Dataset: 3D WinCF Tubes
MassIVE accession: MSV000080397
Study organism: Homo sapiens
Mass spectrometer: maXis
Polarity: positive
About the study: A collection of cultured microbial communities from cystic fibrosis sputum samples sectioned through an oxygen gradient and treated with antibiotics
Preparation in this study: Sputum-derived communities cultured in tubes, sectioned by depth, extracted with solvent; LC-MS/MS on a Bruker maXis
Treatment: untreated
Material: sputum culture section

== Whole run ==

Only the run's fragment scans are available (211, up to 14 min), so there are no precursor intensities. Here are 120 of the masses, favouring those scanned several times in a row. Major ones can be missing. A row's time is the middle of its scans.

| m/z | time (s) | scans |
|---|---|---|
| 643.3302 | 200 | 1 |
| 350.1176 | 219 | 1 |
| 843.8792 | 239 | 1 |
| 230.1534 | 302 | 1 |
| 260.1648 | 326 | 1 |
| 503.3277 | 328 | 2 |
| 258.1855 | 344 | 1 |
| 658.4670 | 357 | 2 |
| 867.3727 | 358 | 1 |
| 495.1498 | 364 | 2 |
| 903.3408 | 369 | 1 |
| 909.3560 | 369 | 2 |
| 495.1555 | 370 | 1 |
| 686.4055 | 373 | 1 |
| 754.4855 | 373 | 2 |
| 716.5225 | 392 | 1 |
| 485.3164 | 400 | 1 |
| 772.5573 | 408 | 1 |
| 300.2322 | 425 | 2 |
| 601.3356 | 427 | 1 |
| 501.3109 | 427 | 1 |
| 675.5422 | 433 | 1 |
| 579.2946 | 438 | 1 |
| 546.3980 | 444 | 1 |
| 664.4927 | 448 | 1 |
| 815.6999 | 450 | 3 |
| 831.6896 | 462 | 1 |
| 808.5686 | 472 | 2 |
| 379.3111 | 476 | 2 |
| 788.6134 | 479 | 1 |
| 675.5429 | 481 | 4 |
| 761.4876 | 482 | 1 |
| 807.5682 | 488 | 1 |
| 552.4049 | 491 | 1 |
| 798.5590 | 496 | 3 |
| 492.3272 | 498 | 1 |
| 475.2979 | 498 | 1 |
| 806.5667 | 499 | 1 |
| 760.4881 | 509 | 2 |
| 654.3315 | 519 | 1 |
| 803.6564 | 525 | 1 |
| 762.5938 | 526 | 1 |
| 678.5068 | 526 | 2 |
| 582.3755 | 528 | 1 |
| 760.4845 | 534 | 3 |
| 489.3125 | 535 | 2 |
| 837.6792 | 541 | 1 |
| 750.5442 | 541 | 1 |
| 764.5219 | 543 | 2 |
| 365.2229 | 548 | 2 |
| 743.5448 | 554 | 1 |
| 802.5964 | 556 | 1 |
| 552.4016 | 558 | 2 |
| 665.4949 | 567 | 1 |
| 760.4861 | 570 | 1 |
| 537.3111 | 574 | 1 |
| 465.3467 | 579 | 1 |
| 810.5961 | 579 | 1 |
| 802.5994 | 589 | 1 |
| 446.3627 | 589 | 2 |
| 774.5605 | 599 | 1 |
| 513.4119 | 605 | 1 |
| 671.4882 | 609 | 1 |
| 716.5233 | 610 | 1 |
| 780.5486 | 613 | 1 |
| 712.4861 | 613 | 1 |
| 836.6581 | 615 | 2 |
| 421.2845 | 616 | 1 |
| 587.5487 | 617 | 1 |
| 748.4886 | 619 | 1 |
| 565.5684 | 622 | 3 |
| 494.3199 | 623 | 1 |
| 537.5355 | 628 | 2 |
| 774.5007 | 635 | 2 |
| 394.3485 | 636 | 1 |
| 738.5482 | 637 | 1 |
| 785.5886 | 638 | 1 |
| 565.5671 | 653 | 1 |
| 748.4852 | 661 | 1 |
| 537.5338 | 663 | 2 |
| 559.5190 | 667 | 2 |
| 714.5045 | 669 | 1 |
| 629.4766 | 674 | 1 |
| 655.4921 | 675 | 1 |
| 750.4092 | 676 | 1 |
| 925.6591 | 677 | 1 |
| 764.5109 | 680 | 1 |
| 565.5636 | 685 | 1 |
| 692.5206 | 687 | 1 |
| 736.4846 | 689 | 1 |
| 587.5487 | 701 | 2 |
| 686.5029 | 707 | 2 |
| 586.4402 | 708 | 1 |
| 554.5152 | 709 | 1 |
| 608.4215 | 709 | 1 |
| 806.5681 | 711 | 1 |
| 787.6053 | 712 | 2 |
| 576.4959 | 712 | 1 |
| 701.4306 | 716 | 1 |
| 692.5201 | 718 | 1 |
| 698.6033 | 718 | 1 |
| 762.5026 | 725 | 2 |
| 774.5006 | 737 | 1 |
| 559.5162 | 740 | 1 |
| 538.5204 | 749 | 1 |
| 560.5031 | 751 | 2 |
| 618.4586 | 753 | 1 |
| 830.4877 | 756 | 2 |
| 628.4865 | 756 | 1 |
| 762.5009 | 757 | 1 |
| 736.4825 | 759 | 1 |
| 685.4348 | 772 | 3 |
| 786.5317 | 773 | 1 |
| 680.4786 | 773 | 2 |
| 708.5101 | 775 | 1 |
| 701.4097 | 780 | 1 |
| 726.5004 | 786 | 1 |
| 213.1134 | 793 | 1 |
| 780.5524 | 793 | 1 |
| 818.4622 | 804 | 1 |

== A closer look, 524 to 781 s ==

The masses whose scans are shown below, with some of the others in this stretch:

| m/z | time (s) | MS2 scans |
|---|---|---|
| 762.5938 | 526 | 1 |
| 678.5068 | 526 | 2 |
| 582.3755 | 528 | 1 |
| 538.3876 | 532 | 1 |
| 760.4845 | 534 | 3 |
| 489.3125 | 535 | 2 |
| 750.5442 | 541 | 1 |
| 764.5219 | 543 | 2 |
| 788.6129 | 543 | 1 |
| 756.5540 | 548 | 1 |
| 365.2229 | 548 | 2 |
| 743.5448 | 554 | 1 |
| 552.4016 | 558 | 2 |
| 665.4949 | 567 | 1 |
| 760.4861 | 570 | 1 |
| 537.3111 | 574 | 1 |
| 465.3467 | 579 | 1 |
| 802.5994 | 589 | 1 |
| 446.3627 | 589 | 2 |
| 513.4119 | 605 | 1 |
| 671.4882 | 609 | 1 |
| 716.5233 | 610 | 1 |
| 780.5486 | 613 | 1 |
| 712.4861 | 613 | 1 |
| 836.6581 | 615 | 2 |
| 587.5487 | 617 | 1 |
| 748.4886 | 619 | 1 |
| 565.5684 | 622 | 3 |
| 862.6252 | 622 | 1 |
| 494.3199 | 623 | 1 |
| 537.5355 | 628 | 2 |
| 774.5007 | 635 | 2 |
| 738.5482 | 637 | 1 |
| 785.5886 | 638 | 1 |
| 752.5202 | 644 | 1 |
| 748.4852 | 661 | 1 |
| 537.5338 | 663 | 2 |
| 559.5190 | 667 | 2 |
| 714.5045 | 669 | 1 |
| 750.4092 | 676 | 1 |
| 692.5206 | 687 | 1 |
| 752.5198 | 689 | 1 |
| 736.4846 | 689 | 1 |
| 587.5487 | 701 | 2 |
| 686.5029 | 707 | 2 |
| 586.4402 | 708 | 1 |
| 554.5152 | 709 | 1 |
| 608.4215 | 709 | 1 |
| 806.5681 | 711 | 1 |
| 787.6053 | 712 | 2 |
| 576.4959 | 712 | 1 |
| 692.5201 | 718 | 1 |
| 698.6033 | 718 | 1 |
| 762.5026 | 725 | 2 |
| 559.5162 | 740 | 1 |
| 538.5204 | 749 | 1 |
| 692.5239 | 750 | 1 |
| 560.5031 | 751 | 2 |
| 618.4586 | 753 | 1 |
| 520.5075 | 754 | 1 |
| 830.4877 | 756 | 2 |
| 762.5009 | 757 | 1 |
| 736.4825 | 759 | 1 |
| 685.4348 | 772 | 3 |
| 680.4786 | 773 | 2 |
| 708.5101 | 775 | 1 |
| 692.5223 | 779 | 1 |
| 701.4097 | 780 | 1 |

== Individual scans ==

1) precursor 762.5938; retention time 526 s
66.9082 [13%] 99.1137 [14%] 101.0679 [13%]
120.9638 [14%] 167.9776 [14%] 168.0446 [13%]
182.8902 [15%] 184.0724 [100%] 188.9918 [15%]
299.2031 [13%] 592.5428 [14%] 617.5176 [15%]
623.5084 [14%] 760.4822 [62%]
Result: Ion formula probably C42H85NO8P+. A better scan would help confirm this.

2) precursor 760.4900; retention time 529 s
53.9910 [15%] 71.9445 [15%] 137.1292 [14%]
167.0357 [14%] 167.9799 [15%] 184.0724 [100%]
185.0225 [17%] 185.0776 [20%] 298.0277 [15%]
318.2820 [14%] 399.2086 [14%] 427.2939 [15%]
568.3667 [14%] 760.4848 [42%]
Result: Ion formula probably C43H71NO8P+. Estimated probability 0.54.
Peak formulas, by exact mass: 427.2939 = C24H44O4P+ | 760.4848 = C43H71NO8P+ (precursor)

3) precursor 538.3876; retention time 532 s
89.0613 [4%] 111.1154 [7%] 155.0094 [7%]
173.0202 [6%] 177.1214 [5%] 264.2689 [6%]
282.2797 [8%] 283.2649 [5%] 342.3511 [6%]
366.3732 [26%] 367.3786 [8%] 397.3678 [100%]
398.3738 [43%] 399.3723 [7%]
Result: Level 3: LPE 22:0 | C27H56NO7P | [M+H]+.
Peak formulas, by exact mass: 111.1154 = C8H15+ | 155.0094 = C3H8O5P+ | 173.0202 = C3H10O6P+ | 264.2689 = C18H34N+ | 282.2797 = C18H36NO+ | 366.3732 = C24H48NO+ | 397.3678 = C25H49O3+

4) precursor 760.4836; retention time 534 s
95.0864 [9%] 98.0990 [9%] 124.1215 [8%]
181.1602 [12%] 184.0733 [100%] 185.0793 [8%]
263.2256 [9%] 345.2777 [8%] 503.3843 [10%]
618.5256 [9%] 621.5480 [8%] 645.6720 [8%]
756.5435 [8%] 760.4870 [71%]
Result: Fragments with one fitting formula: 95.0864 C7H11+. No formula scored well. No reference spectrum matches.

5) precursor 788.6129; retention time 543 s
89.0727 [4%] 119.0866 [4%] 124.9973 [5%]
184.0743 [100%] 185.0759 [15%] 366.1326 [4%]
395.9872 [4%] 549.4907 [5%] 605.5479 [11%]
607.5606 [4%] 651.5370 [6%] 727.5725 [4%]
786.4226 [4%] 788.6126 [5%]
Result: [M+H]+ of PC 36:1, C44H86NO8P (rule-based lipid annotation).
Peak formulas, by exact mass: 549.4907 = C35H65O4+ | 605.5479 = C39H73O4+ | 651.5370 = C43H71O4+ | 788.6126 = C44H87NO8P+ (precursor)

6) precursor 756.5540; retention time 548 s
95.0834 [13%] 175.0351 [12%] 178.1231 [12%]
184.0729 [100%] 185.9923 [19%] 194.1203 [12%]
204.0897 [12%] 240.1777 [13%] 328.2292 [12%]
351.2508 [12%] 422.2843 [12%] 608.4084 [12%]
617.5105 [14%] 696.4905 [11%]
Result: Level 3: PC 34:3 | C42H78NO8P | [M+H]+.
Peak formulas, by exact mass: 175.0351 = C3H12O6P+ | 178.1231 = C11H16NO+ | 351.2508 = C21H35O4+ | 617.5105 = C39H69O5+ | 696.4905 = C39H71NO7P+

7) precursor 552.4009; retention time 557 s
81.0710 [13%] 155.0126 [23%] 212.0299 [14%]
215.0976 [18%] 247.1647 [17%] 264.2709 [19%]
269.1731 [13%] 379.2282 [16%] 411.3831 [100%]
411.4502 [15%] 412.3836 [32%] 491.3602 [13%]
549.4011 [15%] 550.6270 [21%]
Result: lysophosphatidylethanolamine; LPE 23:0; C28H58NO7P; [M+H]+. The spectrum gives chain length, not branching or attachment site.
Peak formulas, by exact mass: 81.0710 = C6H9+ | 212.0299 = C5H11NO6P+ | 269.1731 = C15H25O4+ | 411.3831 = C26H51O3+

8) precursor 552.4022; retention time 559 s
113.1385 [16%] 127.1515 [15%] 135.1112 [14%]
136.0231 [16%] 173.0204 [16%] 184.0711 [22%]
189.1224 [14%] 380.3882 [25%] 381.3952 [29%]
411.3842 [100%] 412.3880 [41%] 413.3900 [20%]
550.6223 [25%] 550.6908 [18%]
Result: Ion formula probably C28H59NO7P+. Estimated probability 0.80. Likely class: Glycerophospholipids.
Peak formulas, by exact mass: 173.0204 = C3H10O6P+ | 380.3882 = C25H50NO+ | 411.3842 = C26H51O3+

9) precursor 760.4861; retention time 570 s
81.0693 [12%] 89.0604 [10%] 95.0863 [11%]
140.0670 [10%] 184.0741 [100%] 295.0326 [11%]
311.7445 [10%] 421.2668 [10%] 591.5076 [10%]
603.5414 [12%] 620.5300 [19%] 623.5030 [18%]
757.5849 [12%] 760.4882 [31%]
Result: Precursor ion composition C43H71NO8P+; no structure assigned.
Peak formulas, by exact mass: 81.0693 = C6H9+ | 95.0863 = C7H11+ | 623.5030 = C41H67O4+ | 760.4882 = C43H71NO8P+ (precursor)

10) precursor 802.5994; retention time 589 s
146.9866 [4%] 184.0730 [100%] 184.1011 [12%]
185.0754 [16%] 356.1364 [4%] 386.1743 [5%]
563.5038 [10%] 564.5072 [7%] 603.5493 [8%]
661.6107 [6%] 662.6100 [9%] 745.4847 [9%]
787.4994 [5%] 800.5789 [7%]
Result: Probably PC 36:2;O, C44H84NO9P, as [M+H]+. Estimated probability 0.74.
Peak formulas, by exact mass: 563.5038 = C36H67O4+ | 564.5072 = C32H71NO4P+ | 661.6107 = C43H81O4+

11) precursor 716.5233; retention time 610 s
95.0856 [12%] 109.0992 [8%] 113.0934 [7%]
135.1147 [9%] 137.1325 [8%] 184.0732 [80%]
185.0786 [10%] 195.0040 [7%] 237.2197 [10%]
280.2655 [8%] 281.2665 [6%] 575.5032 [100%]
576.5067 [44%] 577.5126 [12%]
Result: The ion is C39H75NO8P+. Estimated probability 0.99. Likely class: Glycerophospholipids.
Peak formulas, by exact mass: 95.0856 = C7H11+ | 137.1325 = C10H17+ | 195.0040 = C5H8O6P+ | 237.2197 = C16H29O+ | 575.5032 = C37H67O4+

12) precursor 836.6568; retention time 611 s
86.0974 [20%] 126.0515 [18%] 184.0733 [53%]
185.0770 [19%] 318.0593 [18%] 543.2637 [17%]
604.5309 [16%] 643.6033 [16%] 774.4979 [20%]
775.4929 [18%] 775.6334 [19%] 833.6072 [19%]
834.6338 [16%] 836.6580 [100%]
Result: Level 4: C49H91NO7P+.
Peak formulas, by exact mass: 86.0974 = C5H12N+ | 604.5309 = C38H70NO4+ | 643.6033 = C43H79O3+ | 775.6334 = C48H88O5P+ | 836.6580 = C49H91NO7P+ (precursor)

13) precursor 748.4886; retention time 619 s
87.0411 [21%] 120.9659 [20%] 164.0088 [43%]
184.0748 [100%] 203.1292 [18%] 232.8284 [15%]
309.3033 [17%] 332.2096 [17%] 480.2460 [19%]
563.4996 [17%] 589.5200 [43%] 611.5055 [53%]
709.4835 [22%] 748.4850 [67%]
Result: Level 3: PC 34:7 | C42H70NO8P | [M+H]+.
Peak formulas, by exact mass: 164.0088 = C4H7NO4P+ | 480.2460 = C25H39NO6P+ | 563.4996 = C36H67O4+ | 611.5055 = C40H67O4+ | 709.4835 = C40H70O8P+ | 748.4850 = C42H71NO8P+ (precursor)

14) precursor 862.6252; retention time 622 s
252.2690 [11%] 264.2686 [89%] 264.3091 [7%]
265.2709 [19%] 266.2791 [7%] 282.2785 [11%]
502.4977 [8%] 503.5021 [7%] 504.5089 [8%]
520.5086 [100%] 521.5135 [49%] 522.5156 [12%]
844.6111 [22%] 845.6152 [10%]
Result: [M+H]+ of C46H87NO13. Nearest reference: Hex2Cer 18:1;O2/16:0; the fit is partial. (dihexosylceramide).
Peak formulas, by exact mass: 252.2690 = C17H34N+ | 264.2686 = C18H34N+ | 282.2785 = C18H36NO+ | 502.4977 = C34H64NO+ | 504.5089 = C34H66NO+ | 520.5086 = C34H66NO2+

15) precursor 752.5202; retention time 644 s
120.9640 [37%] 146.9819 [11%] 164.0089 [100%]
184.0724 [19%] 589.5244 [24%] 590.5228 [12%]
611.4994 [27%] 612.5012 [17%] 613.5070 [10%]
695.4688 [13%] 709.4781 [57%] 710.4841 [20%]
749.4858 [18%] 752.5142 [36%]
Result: Ion formula probably C40H76NNaO8P+. Estimated probability 0.74. Likely class: Glycerophospholipids.
Peak formulas, by exact mass: 146.9819 = C2H5NaO4P+ | 612.5012 = C39H66NO4+ | 709.4781 = C38H71NaO8P+ | 752.5142 = C40H76NNaO8P+ (precursor)

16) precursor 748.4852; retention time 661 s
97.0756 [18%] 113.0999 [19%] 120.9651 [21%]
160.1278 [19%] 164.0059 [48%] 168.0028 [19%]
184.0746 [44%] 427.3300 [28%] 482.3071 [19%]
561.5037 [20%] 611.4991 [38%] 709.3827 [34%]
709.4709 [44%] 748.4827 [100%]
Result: Fragments with one fitting formula: 97.0756 C5H9N2+. No formula scored well. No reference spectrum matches.

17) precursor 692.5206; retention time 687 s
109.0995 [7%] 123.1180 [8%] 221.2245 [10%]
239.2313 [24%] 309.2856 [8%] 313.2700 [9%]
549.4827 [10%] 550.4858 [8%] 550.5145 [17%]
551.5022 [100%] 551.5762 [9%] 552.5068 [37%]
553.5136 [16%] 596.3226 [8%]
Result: PE 32:0, C37H74NO8P, [M+H]+; phosphatidylethanolamine by its class-specific fragments.
Peak formulas, by exact mass: 109.0995 = C8H13+ | 221.2245 = C16H29+ | 313.2700 = C19H37O3+ | 549.4827 = C35H65O4+ | 550.5145 = C35H68NO3+ | 551.5022 = C35H67O4+

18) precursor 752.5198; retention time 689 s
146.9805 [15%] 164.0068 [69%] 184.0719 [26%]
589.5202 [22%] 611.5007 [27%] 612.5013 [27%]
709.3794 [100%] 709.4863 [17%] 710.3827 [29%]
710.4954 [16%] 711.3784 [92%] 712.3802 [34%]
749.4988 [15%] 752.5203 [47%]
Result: Ion formula probably C40H76NNaO8P+.

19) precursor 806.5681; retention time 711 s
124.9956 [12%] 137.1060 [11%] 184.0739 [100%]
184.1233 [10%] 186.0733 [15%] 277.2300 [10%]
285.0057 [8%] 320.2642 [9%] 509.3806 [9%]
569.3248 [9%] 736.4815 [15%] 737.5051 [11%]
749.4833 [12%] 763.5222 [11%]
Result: Level 3: PC 38:6 | C46H80NO8P | [M+H]+.
Peak formulas, by exact mass: 569.3248 = C30H50O8P+ | 737.5051 = C42H74O8P+ | 763.5222 = C44H76O8P+

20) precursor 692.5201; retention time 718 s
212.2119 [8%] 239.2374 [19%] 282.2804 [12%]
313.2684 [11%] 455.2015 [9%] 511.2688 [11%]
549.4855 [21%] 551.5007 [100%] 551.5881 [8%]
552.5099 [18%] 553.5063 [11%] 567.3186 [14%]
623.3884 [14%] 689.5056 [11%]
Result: [M+H]+ of PE 32:0, C37H74NO8P (rule-based lipid annotation).
Peak formulas, by exact mass: 239.2374 = C16H31O+ | 282.2804 = C18H36NO+ | 549.4855 = C35H65O4+ | 551.5007 = C35H67O4+

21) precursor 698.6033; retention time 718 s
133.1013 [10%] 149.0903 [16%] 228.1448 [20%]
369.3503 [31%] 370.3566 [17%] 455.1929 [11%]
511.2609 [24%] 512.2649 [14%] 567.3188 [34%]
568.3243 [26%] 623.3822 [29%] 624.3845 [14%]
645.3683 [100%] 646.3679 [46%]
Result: Fragments with one fitting formula: 149.0903 C5H13N2O3+, 133.1013 C10H13+. No formula scored well. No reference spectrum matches.

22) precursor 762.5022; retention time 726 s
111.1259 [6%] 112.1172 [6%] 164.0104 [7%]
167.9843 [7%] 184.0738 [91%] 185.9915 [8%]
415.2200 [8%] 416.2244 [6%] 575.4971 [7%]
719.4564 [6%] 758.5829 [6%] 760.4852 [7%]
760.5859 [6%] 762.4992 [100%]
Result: The ion is best explained as C43H73NO8P+.
Peak formulas, by exact mass: 164.0104 = C4H7NO4P+ | 719.4564 = C41H68O8P+ | 762.4992 = C43H73NO8P+ (precursor)

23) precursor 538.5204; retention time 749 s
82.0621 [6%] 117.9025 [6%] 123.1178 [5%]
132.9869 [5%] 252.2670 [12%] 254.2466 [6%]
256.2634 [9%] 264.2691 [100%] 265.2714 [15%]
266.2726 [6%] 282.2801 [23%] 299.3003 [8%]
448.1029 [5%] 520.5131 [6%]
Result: The fragments point to ceramide: Cer 18:1;O2/16:0, C34H67NO3, [M+H]+.
Peak formulas, by exact mass: 123.1178 = C9H15+ | 252.2670 = C17H34N+ | 254.2466 = C16H32NO+ | 256.2634 = C16H34NO+ | 264.2691 = C18H34N+ | 282.2801 = C18H36NO+

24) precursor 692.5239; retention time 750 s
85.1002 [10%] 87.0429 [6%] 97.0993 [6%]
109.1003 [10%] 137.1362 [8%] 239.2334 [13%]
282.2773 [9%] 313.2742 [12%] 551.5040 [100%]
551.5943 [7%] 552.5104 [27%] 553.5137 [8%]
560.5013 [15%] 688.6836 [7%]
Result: [M+H]+ of PE 32:0, C37H74NO8P (rule-based lipid annotation).
Peak formulas, by exact mass: 85.1002 = C6H13+ | 87.0429 = C4H7O2+ | 109.1003 = C8H13+ | 282.2773 = C18H36NO+ | 313.2742 = C19H37O3+ | 551.5040 = C35H67O4+ | 560.5013 = C36H66NO3+

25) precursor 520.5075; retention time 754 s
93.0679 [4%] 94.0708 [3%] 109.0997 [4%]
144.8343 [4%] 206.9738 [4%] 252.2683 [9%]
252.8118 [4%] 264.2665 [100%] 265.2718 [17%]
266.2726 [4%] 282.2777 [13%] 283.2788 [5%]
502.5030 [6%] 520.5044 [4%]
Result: ceramide; Cer 18:1;O2/16:0; C34H67NO3; [M+H-H2O]+.
Peak formulas, by exact mass: 109.0997 = C8H13+ | 252.2683 = C17H34N+ | 264.2665 = C18H34N+ | 282.2777 = C18H36NO+ | 520.5044 = C34H66NO2+ (precursor)

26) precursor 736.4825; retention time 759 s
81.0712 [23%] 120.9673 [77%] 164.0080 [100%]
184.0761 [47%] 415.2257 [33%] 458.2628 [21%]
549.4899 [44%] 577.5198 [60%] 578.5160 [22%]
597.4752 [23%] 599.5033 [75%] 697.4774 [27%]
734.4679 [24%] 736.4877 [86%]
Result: Formula candidates: C39H72NNaO8P+ 0.08. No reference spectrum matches.

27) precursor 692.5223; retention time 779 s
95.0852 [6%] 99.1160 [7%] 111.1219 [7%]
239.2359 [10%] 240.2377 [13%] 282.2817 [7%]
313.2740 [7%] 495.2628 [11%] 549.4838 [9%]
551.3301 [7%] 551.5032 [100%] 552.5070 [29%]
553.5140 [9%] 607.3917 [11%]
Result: Fragments are those of a phosphatidylethanolamine. Mass fits PE 32:0, C37H74NO8P, as [M+H]+.
Peak formulas, by exact mass: 95.0852 = C7H11+ | 99.1160 = C7H15+ | 239.2359 = C16H31O+ | 313.2740 = C19H37O3+ | 549.4838 = C35H65O4+ | 551.5032 = C35H67O4+ | 553.5140 = C35H69O4+

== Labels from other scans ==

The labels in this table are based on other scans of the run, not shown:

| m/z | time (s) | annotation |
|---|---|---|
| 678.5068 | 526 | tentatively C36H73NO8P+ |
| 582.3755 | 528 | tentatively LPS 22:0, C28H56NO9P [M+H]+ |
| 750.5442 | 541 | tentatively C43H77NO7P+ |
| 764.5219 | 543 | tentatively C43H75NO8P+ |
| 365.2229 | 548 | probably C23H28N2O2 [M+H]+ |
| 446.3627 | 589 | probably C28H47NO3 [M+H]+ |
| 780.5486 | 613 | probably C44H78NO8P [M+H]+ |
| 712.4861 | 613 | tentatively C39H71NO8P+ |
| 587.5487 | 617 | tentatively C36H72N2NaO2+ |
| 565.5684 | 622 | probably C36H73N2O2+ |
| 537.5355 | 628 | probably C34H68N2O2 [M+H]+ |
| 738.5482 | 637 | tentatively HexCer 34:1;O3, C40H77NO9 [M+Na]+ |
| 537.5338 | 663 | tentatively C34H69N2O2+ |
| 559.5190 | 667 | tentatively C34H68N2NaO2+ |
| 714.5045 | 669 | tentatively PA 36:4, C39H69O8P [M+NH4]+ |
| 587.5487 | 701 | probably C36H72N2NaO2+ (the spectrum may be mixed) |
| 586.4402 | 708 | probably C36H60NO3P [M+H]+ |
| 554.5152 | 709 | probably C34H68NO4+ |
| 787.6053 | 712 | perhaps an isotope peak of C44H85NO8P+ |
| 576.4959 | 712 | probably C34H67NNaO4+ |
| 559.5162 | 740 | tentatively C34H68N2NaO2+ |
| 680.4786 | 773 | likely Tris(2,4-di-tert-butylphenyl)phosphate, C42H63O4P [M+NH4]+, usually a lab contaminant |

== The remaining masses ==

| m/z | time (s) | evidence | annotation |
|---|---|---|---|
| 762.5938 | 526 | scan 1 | tentatively C42H85NO8P+ |
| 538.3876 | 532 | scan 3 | LPE 22:0, C27H56NO7P [M+H]+ |
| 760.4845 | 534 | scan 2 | tentatively C43H71NO8P+ |
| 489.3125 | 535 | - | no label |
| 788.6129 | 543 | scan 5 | PC 36:1, C44H86NO8P [M+H]+ |
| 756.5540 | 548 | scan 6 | PC 34:3, C42H78NO8P [M+H]+ |
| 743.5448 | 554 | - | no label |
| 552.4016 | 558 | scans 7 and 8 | LPE 23:0, C28H58NO7P [M+H]+ |
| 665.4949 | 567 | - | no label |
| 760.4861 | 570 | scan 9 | C43H71NO8P+ |
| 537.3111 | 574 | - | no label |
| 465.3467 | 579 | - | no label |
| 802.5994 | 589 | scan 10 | likely PC 36:2;O, C44H84NO9P [M+H]+ |
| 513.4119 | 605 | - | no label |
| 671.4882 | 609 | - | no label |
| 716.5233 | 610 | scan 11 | C39H75NO8P+ |
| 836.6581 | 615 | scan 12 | C49H91NO7P+ |
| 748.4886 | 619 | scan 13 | PC 34:7, C42H70NO8P [M+H]+ |
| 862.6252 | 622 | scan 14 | tentatively Hex2Cer 18:1;O2/16:0 or an isomer, C46H87NO13 [M+H]+ |
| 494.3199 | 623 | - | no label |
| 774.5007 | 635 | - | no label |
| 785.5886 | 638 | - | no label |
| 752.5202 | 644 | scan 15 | tentatively C40H76NNaO8P+ |
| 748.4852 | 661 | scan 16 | no label |
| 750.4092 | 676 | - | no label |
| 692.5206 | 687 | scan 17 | PE 32:0, C37H74NO8P [M+H]+ |
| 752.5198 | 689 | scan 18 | tentatively C40H76NNaO8P+ |
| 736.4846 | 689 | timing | probably [M+2Na-H]+ of the molecule that gives 692.5206 (PE 32:0) |
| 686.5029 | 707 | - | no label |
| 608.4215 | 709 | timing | probably [M+Na]+ of the molecule that gives 586.4402 (C36H60NO3P) |
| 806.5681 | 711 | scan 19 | PC 38:6, C46H80NO8P [M+H]+ |
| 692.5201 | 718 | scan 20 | PE 32:0, C37H74NO8P [M+H]+ |
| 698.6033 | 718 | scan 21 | no label |
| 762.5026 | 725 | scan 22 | C43H73NO8P+ |
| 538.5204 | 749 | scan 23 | Cer 18:1;O2/16:0, C34H67NO3 [M+H]+ |
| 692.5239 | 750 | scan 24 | PE 32:0, C37H74NO8P [M+H]+ |
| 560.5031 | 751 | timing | probably [M+Na]+ of the molecule that gives 538.5204 (Cer 18:1;O2/16:0) |
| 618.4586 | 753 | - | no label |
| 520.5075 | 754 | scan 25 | Cer 18:1;O2/16:0, C34H67NO3 [M+H-H2O]+ |
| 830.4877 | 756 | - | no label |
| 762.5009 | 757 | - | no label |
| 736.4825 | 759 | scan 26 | no label |
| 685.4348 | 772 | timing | probably [M+Na]+ of the molecule that gives 680.4786 (likely Tris(2,4-di-tert-butylphenyl)phosphate), usually a lab contaminant |
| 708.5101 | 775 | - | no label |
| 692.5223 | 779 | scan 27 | PE 32:0, C37H74NO8P [M+H]+ |
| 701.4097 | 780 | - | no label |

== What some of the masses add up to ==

- At 687 s, 2 masses probably come from one molecule, PE 32:0 (C37H74NO8P): 692.5206 [M+H]+ and 736.4846 [M+2Na-H]+.
- At 708 s, 2 masses probably come from one molecule, C36H60NO3P: 586.4402 [M+H]+ and 608.4215 [M+Na]+.
- At 749 s, 2 masses probably come from one molecule, Cer 18:1;O2/16:0 (C34H67NO3): 538.5204 [M+H]+ and 560.5031 [M+Na]+.
- At 773 s, 2 masses probably come from one molecule, likely Tris(2,4-di-tert-butylphenyl)phosphate (C42H63O4P), usually a lab contaminant: 680.4786 [M+NH4]+ and 685.4348 [M+Na]+.